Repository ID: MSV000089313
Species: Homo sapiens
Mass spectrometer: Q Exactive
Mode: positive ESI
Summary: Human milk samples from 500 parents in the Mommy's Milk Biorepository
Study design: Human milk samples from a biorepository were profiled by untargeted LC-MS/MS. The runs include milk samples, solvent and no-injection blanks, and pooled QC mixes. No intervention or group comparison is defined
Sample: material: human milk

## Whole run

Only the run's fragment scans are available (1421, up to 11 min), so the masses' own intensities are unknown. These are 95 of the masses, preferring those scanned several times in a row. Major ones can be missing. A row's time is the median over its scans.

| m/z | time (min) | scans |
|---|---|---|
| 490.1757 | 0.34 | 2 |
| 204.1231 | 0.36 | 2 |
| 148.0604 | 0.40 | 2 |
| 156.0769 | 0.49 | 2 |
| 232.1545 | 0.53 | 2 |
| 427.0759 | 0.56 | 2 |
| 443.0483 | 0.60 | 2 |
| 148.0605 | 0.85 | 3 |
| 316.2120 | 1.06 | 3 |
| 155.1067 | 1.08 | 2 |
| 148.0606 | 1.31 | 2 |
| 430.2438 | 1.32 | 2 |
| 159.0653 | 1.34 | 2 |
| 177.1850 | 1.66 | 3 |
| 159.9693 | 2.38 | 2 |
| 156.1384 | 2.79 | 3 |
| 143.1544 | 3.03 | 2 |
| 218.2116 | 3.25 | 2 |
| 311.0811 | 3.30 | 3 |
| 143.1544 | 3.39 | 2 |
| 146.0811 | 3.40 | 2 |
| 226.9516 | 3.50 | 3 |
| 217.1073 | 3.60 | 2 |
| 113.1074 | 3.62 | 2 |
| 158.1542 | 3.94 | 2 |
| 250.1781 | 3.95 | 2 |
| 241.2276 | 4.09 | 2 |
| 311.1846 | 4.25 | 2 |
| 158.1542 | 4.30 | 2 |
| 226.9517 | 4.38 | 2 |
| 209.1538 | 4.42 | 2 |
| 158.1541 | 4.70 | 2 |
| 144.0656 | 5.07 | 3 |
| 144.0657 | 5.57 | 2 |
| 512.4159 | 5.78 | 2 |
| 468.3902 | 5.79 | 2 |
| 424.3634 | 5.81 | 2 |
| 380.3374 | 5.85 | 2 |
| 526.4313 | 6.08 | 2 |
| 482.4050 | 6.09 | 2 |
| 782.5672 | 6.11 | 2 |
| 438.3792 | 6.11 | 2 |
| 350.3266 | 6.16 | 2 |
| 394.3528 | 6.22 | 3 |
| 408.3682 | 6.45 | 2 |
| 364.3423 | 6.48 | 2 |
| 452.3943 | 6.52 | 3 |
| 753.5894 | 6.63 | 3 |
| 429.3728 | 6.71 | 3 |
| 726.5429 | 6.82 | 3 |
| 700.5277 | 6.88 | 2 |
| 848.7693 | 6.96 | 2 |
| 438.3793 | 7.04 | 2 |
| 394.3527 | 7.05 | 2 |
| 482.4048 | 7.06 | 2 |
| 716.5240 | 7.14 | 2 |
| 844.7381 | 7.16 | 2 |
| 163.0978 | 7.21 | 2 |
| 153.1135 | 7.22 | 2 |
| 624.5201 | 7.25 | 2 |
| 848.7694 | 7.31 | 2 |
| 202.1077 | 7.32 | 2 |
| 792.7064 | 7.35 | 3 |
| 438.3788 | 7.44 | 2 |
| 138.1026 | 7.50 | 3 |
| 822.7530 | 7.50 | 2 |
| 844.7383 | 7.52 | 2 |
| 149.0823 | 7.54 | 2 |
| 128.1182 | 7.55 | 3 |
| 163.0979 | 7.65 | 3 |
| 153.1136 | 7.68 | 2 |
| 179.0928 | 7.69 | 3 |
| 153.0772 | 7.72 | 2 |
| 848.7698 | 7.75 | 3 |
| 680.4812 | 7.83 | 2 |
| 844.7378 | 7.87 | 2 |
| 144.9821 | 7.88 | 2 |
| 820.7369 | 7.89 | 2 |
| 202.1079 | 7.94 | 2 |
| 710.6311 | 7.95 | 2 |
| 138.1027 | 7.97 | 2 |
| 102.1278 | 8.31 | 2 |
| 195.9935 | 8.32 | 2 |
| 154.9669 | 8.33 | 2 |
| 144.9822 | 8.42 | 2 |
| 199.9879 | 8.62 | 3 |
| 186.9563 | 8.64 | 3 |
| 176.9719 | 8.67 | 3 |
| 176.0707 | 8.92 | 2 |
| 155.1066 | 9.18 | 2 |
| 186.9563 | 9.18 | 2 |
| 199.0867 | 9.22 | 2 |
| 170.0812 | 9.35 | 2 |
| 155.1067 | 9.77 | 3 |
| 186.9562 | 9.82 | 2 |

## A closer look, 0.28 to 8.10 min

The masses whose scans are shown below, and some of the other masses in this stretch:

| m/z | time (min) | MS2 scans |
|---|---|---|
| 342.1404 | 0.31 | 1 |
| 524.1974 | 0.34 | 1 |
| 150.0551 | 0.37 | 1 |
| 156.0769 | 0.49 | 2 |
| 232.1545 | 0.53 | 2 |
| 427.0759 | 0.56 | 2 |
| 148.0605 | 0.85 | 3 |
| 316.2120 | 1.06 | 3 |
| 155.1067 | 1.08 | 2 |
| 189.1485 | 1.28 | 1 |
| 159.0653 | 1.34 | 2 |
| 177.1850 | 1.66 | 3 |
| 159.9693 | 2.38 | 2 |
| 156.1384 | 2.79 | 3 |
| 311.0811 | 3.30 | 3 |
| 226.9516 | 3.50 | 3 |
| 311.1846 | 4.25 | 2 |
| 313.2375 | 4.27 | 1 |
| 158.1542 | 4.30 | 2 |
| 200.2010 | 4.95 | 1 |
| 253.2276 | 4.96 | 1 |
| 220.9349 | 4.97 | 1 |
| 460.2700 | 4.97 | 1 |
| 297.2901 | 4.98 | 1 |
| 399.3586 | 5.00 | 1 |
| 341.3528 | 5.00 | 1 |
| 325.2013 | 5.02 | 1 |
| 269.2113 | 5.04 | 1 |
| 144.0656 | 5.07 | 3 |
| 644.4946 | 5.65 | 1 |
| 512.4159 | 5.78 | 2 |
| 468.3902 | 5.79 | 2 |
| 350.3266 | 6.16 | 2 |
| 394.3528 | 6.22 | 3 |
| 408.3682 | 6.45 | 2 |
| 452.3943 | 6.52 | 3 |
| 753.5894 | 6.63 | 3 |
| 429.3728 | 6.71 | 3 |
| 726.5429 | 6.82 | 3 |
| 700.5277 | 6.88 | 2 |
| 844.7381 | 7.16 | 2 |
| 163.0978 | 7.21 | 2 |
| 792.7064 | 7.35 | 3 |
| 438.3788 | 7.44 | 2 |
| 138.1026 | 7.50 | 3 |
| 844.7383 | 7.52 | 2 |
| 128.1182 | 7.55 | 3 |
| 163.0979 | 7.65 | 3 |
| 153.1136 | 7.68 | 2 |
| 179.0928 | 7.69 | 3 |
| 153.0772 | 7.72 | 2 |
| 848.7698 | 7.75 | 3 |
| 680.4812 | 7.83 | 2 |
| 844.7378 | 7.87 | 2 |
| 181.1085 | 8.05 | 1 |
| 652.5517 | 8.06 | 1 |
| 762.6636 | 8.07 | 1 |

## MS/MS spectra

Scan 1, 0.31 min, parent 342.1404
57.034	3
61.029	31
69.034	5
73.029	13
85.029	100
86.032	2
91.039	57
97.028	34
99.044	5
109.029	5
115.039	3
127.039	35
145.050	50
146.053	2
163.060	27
C12H24NO10+; most likely C12H20O10 as [M+NH4]+. No structure assigned.
Peak formulas, by exact mass:
- 61.029: C2H5O2+
- 69.034: C4H5O+
- 73.029: C3H5O2+
- 85.029: C4H5O2+
- 91.039: C3H7O3+
- 97.028: C5H5O2+
- 99.044: C5H7O2+
- 109.029: C6H5O2+
- 127.039: C6H7O3+
- 145.050: C6H9O4+
- 163.060: C6H11O5+
Chance of each structure for C12H20O10 [M+NH4]+:
- bis-fructose 2',1:2,1'-dianhydride, OCC1OC2(COC3(CO2)OC(CO)C(O)C3O)C(O)C1O, p=0.11
- OCC1OC(O)C(O)C(O)C1OC1OC2COC(C2O)C1O, p=0.10
- OCC1OC2OCC3(OCC(O)C(O)C3O)OC2C(O)C1O, p=0.10
- OCC1OC2OC3C(OC(CO)C(O)C3O)OC2C(O)C1O, p=0.10
- OCC1OC2OCC3(OC(CO)C(O)C3O)OC2C(O)C1O, p=0.09
- none of these, p=0.50

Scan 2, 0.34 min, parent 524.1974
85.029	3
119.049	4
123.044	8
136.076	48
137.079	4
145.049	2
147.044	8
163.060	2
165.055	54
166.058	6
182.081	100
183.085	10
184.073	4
Level 4: C21H34NO14+.
Peak formulas, by exact mass:
- 119.049: C8H7O+
- 123.044: C7H7O2+
- 147.044: C9H7O2+
- 165.055: C9H9O3+
- 182.081: C9H12NO3+

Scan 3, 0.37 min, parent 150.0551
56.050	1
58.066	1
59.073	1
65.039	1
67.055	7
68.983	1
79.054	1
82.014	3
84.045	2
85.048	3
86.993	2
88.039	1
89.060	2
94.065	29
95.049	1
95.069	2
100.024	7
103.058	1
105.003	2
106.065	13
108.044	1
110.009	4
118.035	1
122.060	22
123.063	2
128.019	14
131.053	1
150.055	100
The ion is C8H8NO2+.
Peak formulas, by exact mass:
- 65.039: C5H5+ (loss of C3H3NO2)
- 67.055: C5H7+ (loss of C3HNO2)
- 84.045: C4H6NO+ (loss of C4H2O)
- 94.065: C6H8N+ (loss of C2O2)
- 106.065: C7H8N+ (loss of CO2)
- 108.044: C6H6NO+ (loss of C2H2O)
- 122.060: C7H8NO+ (loss of CO)
- 150.055: C8H8NO2+ precursor
Chance of each structure for C8H9NO3 [M+H-H2O]+:
- Pyridoxal, Cc1ncc(CO)c(C=O)c1O, p=0.22
- none of these, p=0.78

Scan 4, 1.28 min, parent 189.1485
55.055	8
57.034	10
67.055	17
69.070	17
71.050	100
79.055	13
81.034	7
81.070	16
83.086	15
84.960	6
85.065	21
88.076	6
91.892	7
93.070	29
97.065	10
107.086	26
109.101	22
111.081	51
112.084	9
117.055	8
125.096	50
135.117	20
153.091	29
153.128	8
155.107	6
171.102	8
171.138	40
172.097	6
C10H21O3+; most likely C10H20O3 as [M+H]+. No structure assigned.
Peak formulas, by exact mass:
- 55.055: C4H7+
- 57.034: C3H5O+
- 67.055: C5H7+
- 69.070: C5H9+
- 71.050: C4H7O+
- 79.055: C6H7+
- 81.034: C5H5O+
- 81.070: C6H9+
- 83.086: C6H11+
- 85.065: C5H9O+
- 93.070: C7H9+
- 97.065: C6H9O+
- 107.086: C8H11+
- 109.101: C8H13+
- 111.081: C7H11O+
- 117.055: C5H9O3+ (loss of C5H12)
- 125.096: C8H13O+
- 135.117: C10H15+ (loss of 3 H2O)
- 153.128: C10H17O+ (loss of 2 H2O)
- 155.107: C9H15O2+
- 171.138: C10H19O2+ (loss of H2O)

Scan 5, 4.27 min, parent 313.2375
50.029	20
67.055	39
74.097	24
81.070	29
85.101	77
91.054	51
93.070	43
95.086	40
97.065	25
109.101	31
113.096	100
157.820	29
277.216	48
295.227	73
The ion is C18H33O4+. Class: Fatty Acyls.
Peak formulas, by exact mass:
- 67.055: C5H7+
- 81.070: C6H9+
- 85.101: C6H13+
- 91.054: C7H7+
- 93.070: C7H9+
- 95.086: C7H11+
- 97.065: C6H9O+
- 109.101: C8H13+
- 113.096: C7H13O+
- 277.216: C18H29O2+ (loss of 2 H2O)
- 295.227: C18H31O3+ (loss of H2O)

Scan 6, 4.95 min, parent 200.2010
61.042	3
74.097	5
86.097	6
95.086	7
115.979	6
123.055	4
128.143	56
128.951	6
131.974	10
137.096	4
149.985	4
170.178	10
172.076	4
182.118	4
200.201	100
C12H26NO+; most likely C12H25NO as [M+H]+. No structure assigned.
Peak formulas, by exact mass:
- 74.097: C4H12N+
- 86.097: C5H12N+
- 95.086: C7H11+
- 128.143: C8H18N+ (loss of C4H8O)
- 200.201: C12H26NO+ precursor

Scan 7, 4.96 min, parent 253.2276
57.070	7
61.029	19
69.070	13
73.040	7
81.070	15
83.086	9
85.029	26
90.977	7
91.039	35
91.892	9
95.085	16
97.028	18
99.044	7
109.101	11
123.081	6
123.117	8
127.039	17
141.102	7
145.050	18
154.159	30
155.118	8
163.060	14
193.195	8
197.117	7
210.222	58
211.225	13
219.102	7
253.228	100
Neutral losses: HNCO to 210.222. Low-mass fragments fit 155.118 C8H15N2O+, 154.159 C10H20N+, 141.102 C7H13N2O+, 123.117 C9H15+, 123.081 C8H11O+, 109.101 C8H13+, 95.085 C7H11+, 83.086 C6H11+, 81.070 C6H9+, 73.040 C2H5N2O+, 69.070 C5H9+, 57.070 C4H9+.

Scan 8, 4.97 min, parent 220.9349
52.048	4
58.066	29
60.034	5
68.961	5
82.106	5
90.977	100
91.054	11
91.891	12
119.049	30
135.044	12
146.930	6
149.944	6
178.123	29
Neutral losses: C5H7NO3 to 91.891.

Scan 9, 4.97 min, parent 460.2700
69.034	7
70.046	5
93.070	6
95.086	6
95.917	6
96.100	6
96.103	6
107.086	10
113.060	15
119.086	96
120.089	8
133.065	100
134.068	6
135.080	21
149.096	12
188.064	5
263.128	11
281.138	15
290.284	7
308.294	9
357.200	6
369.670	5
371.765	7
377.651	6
C26H38NO6+; most likely C26H34O6 as [M+NH4]+. No structure assigned.
Peak formulas, by exact mass:
- 69.034: C4H5O+
- 93.070: C7H9+
- 95.086: C7H11+
- 107.086: C8H11+
- 113.060: C6H9O2+
- 119.086: C9H11+
- 133.065: C9H9O+
- 135.080: C9H11O+
- 149.096: C10H13O+
- 263.128: C15H19O4+
- 281.138: C15H21O5+

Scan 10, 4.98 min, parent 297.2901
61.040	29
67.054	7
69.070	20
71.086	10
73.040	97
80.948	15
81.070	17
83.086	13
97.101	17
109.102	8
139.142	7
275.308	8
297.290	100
Tentatively [(Z)-heptadec-8-enyl]urea, CCCCCCCCC=CCCCCCCCNC(N)=O or a related isomer (C18H36N2O, [M+H]+).
Peak formulas, by exact mass:
- 67.054: C5H7+
- 69.070: C5H9+
- 71.086: C5H11+
- 73.040: C2H5N2O+
- 81.070: C6H9+
- 83.086: C6H11+
- 97.101: C7H13+
- 109.102: C8H13+
- 297.290: C18H37N2O+ precursor

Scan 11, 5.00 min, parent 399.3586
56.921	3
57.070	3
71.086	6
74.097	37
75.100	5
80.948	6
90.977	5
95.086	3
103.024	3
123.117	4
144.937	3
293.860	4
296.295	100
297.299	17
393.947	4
Likely pendecamaine, CCCCCCCCCCCCCCCC(=O)NCCC[N+](C)(C)CC(=O)[O-] or a close isomer (C23H46N2O3, [M+H]+). Class: Carboxylic acids and derivatives.
Peak formulas, by exact mass:
- 71.086: C5H11+
- 74.097: C4H12N+
- 296.295: C19H38NO+

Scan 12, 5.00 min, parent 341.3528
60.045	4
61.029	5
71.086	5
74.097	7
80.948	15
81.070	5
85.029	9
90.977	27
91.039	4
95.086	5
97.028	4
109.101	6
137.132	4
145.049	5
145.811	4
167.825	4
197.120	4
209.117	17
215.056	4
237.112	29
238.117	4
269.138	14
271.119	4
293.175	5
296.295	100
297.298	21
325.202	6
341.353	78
Tentatively N-[3-(dimethylamino)propyl]hexadecanamide, CCCCCCCCCCCCCCCC(=O)NCCCN(C)C or a related isomer (C21H44N2O, [M+H]+).

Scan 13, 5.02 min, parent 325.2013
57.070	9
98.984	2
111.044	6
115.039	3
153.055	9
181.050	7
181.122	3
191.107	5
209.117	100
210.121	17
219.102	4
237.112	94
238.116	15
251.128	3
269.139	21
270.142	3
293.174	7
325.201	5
C18H29O5+; most likely C18H28O5 as [M+H]+. No structure assigned.
Peak formulas, by exact mass:
- 57.070: C4H9+
- 111.044: C6H7O2+
- 153.055: C8H9O3+
- 181.050: C9H9O4+
- 191.107: C12H15O2+
- 209.117: C12H17O3+
- 237.112: C13H17O4+ (loss of C5H12O)
- 269.139: C14H21O5+ (loss of C4H8)
- 293.174: C17H25O4+ (loss of CH4O)
- 325.201: C18H29O5+ precursor

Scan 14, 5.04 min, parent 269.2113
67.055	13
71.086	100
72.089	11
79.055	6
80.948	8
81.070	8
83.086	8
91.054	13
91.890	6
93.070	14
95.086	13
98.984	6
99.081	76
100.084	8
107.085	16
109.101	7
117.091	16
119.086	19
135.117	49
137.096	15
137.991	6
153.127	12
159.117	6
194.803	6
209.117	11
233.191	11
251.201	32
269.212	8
The ion is C16H29O3+.
Peak formulas, by exact mass:
- 67.055: C5H7+
- 71.086: C5H11+
- 79.055: C6H7+
- 81.070: C6H9+
- 83.086: C6H11+
- 91.054: C7H7+
- 93.070: C7H9+
- 95.086: C7H11+
- 99.081: C6H11O+
- 107.085: C8H11+
- 109.101: C8H13+
- 117.091: C6H13O2+
- 119.086: C9H11+
- 135.117: C10H15+
- 137.096: C9H13O+
- 153.127: C10H17O+
- 233.191: C16H25O+ (loss of 2 H2O)
- 251.201: C16H27O2+ (loss of H2O)
- 269.212: C16H29O3+ precursor

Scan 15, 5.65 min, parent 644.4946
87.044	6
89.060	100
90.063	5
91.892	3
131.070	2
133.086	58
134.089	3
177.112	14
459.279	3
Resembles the [M+NH4]+ spectrum of Polidocanol (CCCCCCCCCCCCOCCOCCOCCOCCOCCOCCOCCOCCOCCO, m/z 600.4681); the precursor differs by +C2H4O. Likely C32H66O11, observed as [M+NH4]+. The scaffold is a hypothesis.
Peak formulas, by exact mass:
- 87.044: C4H7O2+
- 89.060: C4H9O2+
- 131.070: C6H11O3+
- 133.086: C6H13O3+
- 177.112: C8H17O4+
- 459.279: C20H43O11+

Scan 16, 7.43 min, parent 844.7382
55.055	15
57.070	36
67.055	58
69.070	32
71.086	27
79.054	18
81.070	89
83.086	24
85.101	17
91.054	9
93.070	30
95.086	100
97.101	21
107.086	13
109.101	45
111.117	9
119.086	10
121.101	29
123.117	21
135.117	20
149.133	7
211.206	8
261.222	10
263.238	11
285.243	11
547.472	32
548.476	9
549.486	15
The ion is C51H99NNaO6+. This ion alone may not settle the call.
Peak formulas, by exact mass:
- 55.055: C4H7+
- 57.070: C4H9+
- 67.055: C5H7+
- 69.070: C5H9+
- 71.086: C5H11+
- 79.054: C6H7+
- 81.070: C6H9+
- 83.086: C6H11+
- 85.101: C6H13+
- 91.054: C7H7+
- 93.070: C7H9+
- 95.086: C7H11+
- 97.101: C7H13+
- 107.086: C8H11+
- 109.101: C8H13+
- 111.117: C8H15+
- 119.086: C9H11+
- 121.101: C9H13+
- 123.117: C9H15+
- 135.117: C10H15+
- 149.133: C11H17+
- 211.206: C14H27O+
- 261.222: C18H29O+
- 263.238: C18H31O+
- 285.243: C17H33O3+
- 549.486: C33H66NaO4+

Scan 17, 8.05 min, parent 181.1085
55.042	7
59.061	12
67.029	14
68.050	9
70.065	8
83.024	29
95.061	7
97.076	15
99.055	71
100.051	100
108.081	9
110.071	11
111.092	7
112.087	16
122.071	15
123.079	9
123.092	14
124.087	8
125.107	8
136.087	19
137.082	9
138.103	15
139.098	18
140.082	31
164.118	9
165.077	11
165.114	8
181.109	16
The ion is C8H13N4O+. This ion alone may not settle the call.
Peak formulas, by exact mass:
- 59.061: C2H7N2+
- 67.029: C3H3N2+
- 68.050: C4H6N+
- 70.065: C4H8N+
- 83.024: C3H3N2O+ (loss of C5H10N2)
- 95.061: C5H7N2+ (loss of C3H6N2O)
- 97.076: C5H9N2+ (loss of C3H4N2O)
- 99.055: C4H7N2O+ (loss of C4H6N2)
- 100.051: C3H6N3O+ (loss of C5H7N)
- 108.081: C7H10N+ (loss of CH3N3O)
- 110.071: C5H8N3+ (loss of C3H5NO)
- 111.092: C6H11N2+ (loss of C2H2N2O)
- 112.087: C5H10N3+ (loss of C3H3NO)
- 122.071: C6H8N3+ (loss of C2H5NO)
- 123.092: C7H11N2+ (loss of CH2N2O)
- 124.087: C6H10N3+ (loss of C2H3NO)
- 125.107: C7H13N2+ (loss of CN2O)
- 136.087: C7H10N3+ (loss of CH3NO)
- 137.082: C6H9N4+ (loss of C2H4O)
- 138.103: C7H12N3+ (loss of HNCO)
- 139.098: C6H11N4+ (loss of C2H2O)
- 140.082: C6H10N3O+ (loss of C2H3N)
- 165.077: C7H9N4O+ (loss of CH4)
- 181.109: C8H13N4O+ precursor

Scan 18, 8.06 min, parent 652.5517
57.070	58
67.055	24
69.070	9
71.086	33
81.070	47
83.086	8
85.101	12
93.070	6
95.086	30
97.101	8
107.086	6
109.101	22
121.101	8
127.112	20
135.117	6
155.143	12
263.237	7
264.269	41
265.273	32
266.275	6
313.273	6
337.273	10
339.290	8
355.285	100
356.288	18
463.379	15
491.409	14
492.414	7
The ion is C39H74NO6+. Class: Glycerolipids.
Peak formulas, by exact mass:
- 57.070: C4H9+
- 67.055: C5H7+
- 69.070: C5H9+
- 71.086: C5H11+
- 81.070: C6H9+
- 83.086: C6H11+
- 85.101: C6H13+
- 93.070: C7H9+
- 95.086: C7H11+
- 97.101: C7H13+
- 107.086: C8H11+
- 109.101: C8H13+
- 121.101: C9H13+
- 127.112: C8H15O+
- 135.117: C10H15+
- 155.143: C10H19O+
- 263.237: C18H31O+
- 264.269: C18H34N+
- 337.273: C21H37O3+
- 339.290: C21H39O3+
- 355.285: C21H39O4+
- 463.379: C29H51O4+
- 491.409: C31H55O4+

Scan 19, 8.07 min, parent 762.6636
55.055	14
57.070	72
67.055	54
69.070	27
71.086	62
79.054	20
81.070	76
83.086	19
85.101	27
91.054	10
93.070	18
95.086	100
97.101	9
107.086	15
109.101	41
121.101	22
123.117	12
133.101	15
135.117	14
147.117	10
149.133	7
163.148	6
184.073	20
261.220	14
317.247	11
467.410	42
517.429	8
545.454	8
C47H88NO6+; most likely C47H84O6 as [M+NH4]+. No structure assigned.
Peak formulas, by exact mass:
- 55.055: C4H7+
- 57.070: C4H9+
- 67.055: C5H7+
- 69.070: C5H9+
- 71.086: C5H11+
- 79.054: C6H7+
- 81.070: C6H9+
- 83.086: C6H11+
- 85.101: C6H13+
- 91.054: C7H7+
- 93.070: C7H9+
- 95.086: C7H11+
- 97.101: C7H13+
- 107.086: C8H11+
- 109.101: C8H13+
- 121.101: C9H13+
- 123.117: C9H15+
- 133.101: C10H13+
- 135.117: C10H15+
- 147.117: C11H15+
- 149.133: C11H17+
- 163.148: C12H19+
- 317.247: C21H33O2+
- 467.410: C29H55O4+

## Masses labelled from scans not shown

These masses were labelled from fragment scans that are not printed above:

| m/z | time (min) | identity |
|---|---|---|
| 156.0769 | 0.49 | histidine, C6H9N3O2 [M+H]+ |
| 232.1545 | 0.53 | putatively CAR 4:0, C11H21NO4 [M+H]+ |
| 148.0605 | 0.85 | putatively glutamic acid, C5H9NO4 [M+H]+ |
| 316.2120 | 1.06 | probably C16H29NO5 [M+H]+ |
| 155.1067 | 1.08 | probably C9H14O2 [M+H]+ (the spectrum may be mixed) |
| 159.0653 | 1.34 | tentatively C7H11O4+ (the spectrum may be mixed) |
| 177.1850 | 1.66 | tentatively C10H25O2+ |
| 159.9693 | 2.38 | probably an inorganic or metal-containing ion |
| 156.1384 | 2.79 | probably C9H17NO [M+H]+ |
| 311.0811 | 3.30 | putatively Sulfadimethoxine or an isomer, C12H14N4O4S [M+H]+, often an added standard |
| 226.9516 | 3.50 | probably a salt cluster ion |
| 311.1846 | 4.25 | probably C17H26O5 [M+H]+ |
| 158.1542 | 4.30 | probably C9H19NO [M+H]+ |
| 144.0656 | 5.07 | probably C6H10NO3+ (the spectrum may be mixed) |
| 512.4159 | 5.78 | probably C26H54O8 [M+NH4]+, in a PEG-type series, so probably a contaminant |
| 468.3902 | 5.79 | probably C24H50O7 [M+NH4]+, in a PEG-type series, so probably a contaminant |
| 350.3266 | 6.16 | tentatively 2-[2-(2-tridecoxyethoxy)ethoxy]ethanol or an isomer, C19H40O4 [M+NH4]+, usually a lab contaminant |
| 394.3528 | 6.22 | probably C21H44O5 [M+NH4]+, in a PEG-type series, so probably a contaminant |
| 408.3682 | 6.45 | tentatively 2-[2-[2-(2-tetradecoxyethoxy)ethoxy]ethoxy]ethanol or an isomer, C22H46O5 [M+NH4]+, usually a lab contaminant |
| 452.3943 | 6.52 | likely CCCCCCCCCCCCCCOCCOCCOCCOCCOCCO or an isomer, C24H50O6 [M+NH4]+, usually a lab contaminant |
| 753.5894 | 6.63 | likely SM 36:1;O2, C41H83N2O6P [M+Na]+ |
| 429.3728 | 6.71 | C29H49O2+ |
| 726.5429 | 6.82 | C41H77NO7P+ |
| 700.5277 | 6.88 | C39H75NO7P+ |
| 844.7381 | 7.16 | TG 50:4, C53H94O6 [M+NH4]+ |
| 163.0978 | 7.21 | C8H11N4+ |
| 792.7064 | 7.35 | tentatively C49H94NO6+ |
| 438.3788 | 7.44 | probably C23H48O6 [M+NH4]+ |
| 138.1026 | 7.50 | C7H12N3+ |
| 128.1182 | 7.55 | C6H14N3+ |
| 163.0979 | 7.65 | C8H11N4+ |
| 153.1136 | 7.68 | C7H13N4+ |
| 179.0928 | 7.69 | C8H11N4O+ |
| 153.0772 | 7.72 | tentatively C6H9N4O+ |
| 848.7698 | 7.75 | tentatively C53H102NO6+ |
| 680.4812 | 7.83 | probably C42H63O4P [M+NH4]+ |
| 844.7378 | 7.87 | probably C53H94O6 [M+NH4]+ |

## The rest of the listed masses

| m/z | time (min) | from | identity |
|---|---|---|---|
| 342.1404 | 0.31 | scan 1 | probably C12H20O10 [M+NH4]+ |
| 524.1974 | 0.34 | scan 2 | C21H34NO14+ |
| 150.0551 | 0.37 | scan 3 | C8H8NO2+ |
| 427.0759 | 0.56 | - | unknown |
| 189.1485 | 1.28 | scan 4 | probably C10H20O3 [M+H]+ |
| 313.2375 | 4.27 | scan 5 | C18H33O4+ |
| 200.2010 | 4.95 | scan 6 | probably C12H25NO [M+H]+ |
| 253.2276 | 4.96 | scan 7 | unknown |
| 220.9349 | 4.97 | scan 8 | unknown |
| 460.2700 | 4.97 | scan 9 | probably C26H34O6 [M+NH4]+ |
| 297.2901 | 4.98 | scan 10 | tentatively [(Z)-heptadec-8-enyl]urea or an isomer, C18H36N2O [M+H]+ |
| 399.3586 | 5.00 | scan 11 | likely pendecamaine or an isomer, C23H46N2O3 [M+H]+, usually a lab contaminant |
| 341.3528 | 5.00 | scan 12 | tentatively N-[3-(dimethylamino)propyl]hexadecanamide or an isomer, C21H44N2O [M+H]+, usually a lab contaminant |
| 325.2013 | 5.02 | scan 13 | probably C18H28O5 [M+H]+ |
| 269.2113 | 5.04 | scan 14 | C16H29O3+ |
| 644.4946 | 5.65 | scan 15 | probably C32H66O11 [M+NH4]+, in a PEG-type series, so probably a contaminant |
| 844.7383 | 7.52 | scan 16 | probably C51H99NNaO6+ |
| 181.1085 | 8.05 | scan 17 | probably C8H13N4O+ |
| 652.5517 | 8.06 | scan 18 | C39H74NO6+ |
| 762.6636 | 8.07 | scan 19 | probably C47H84O6 [M+NH4]+ |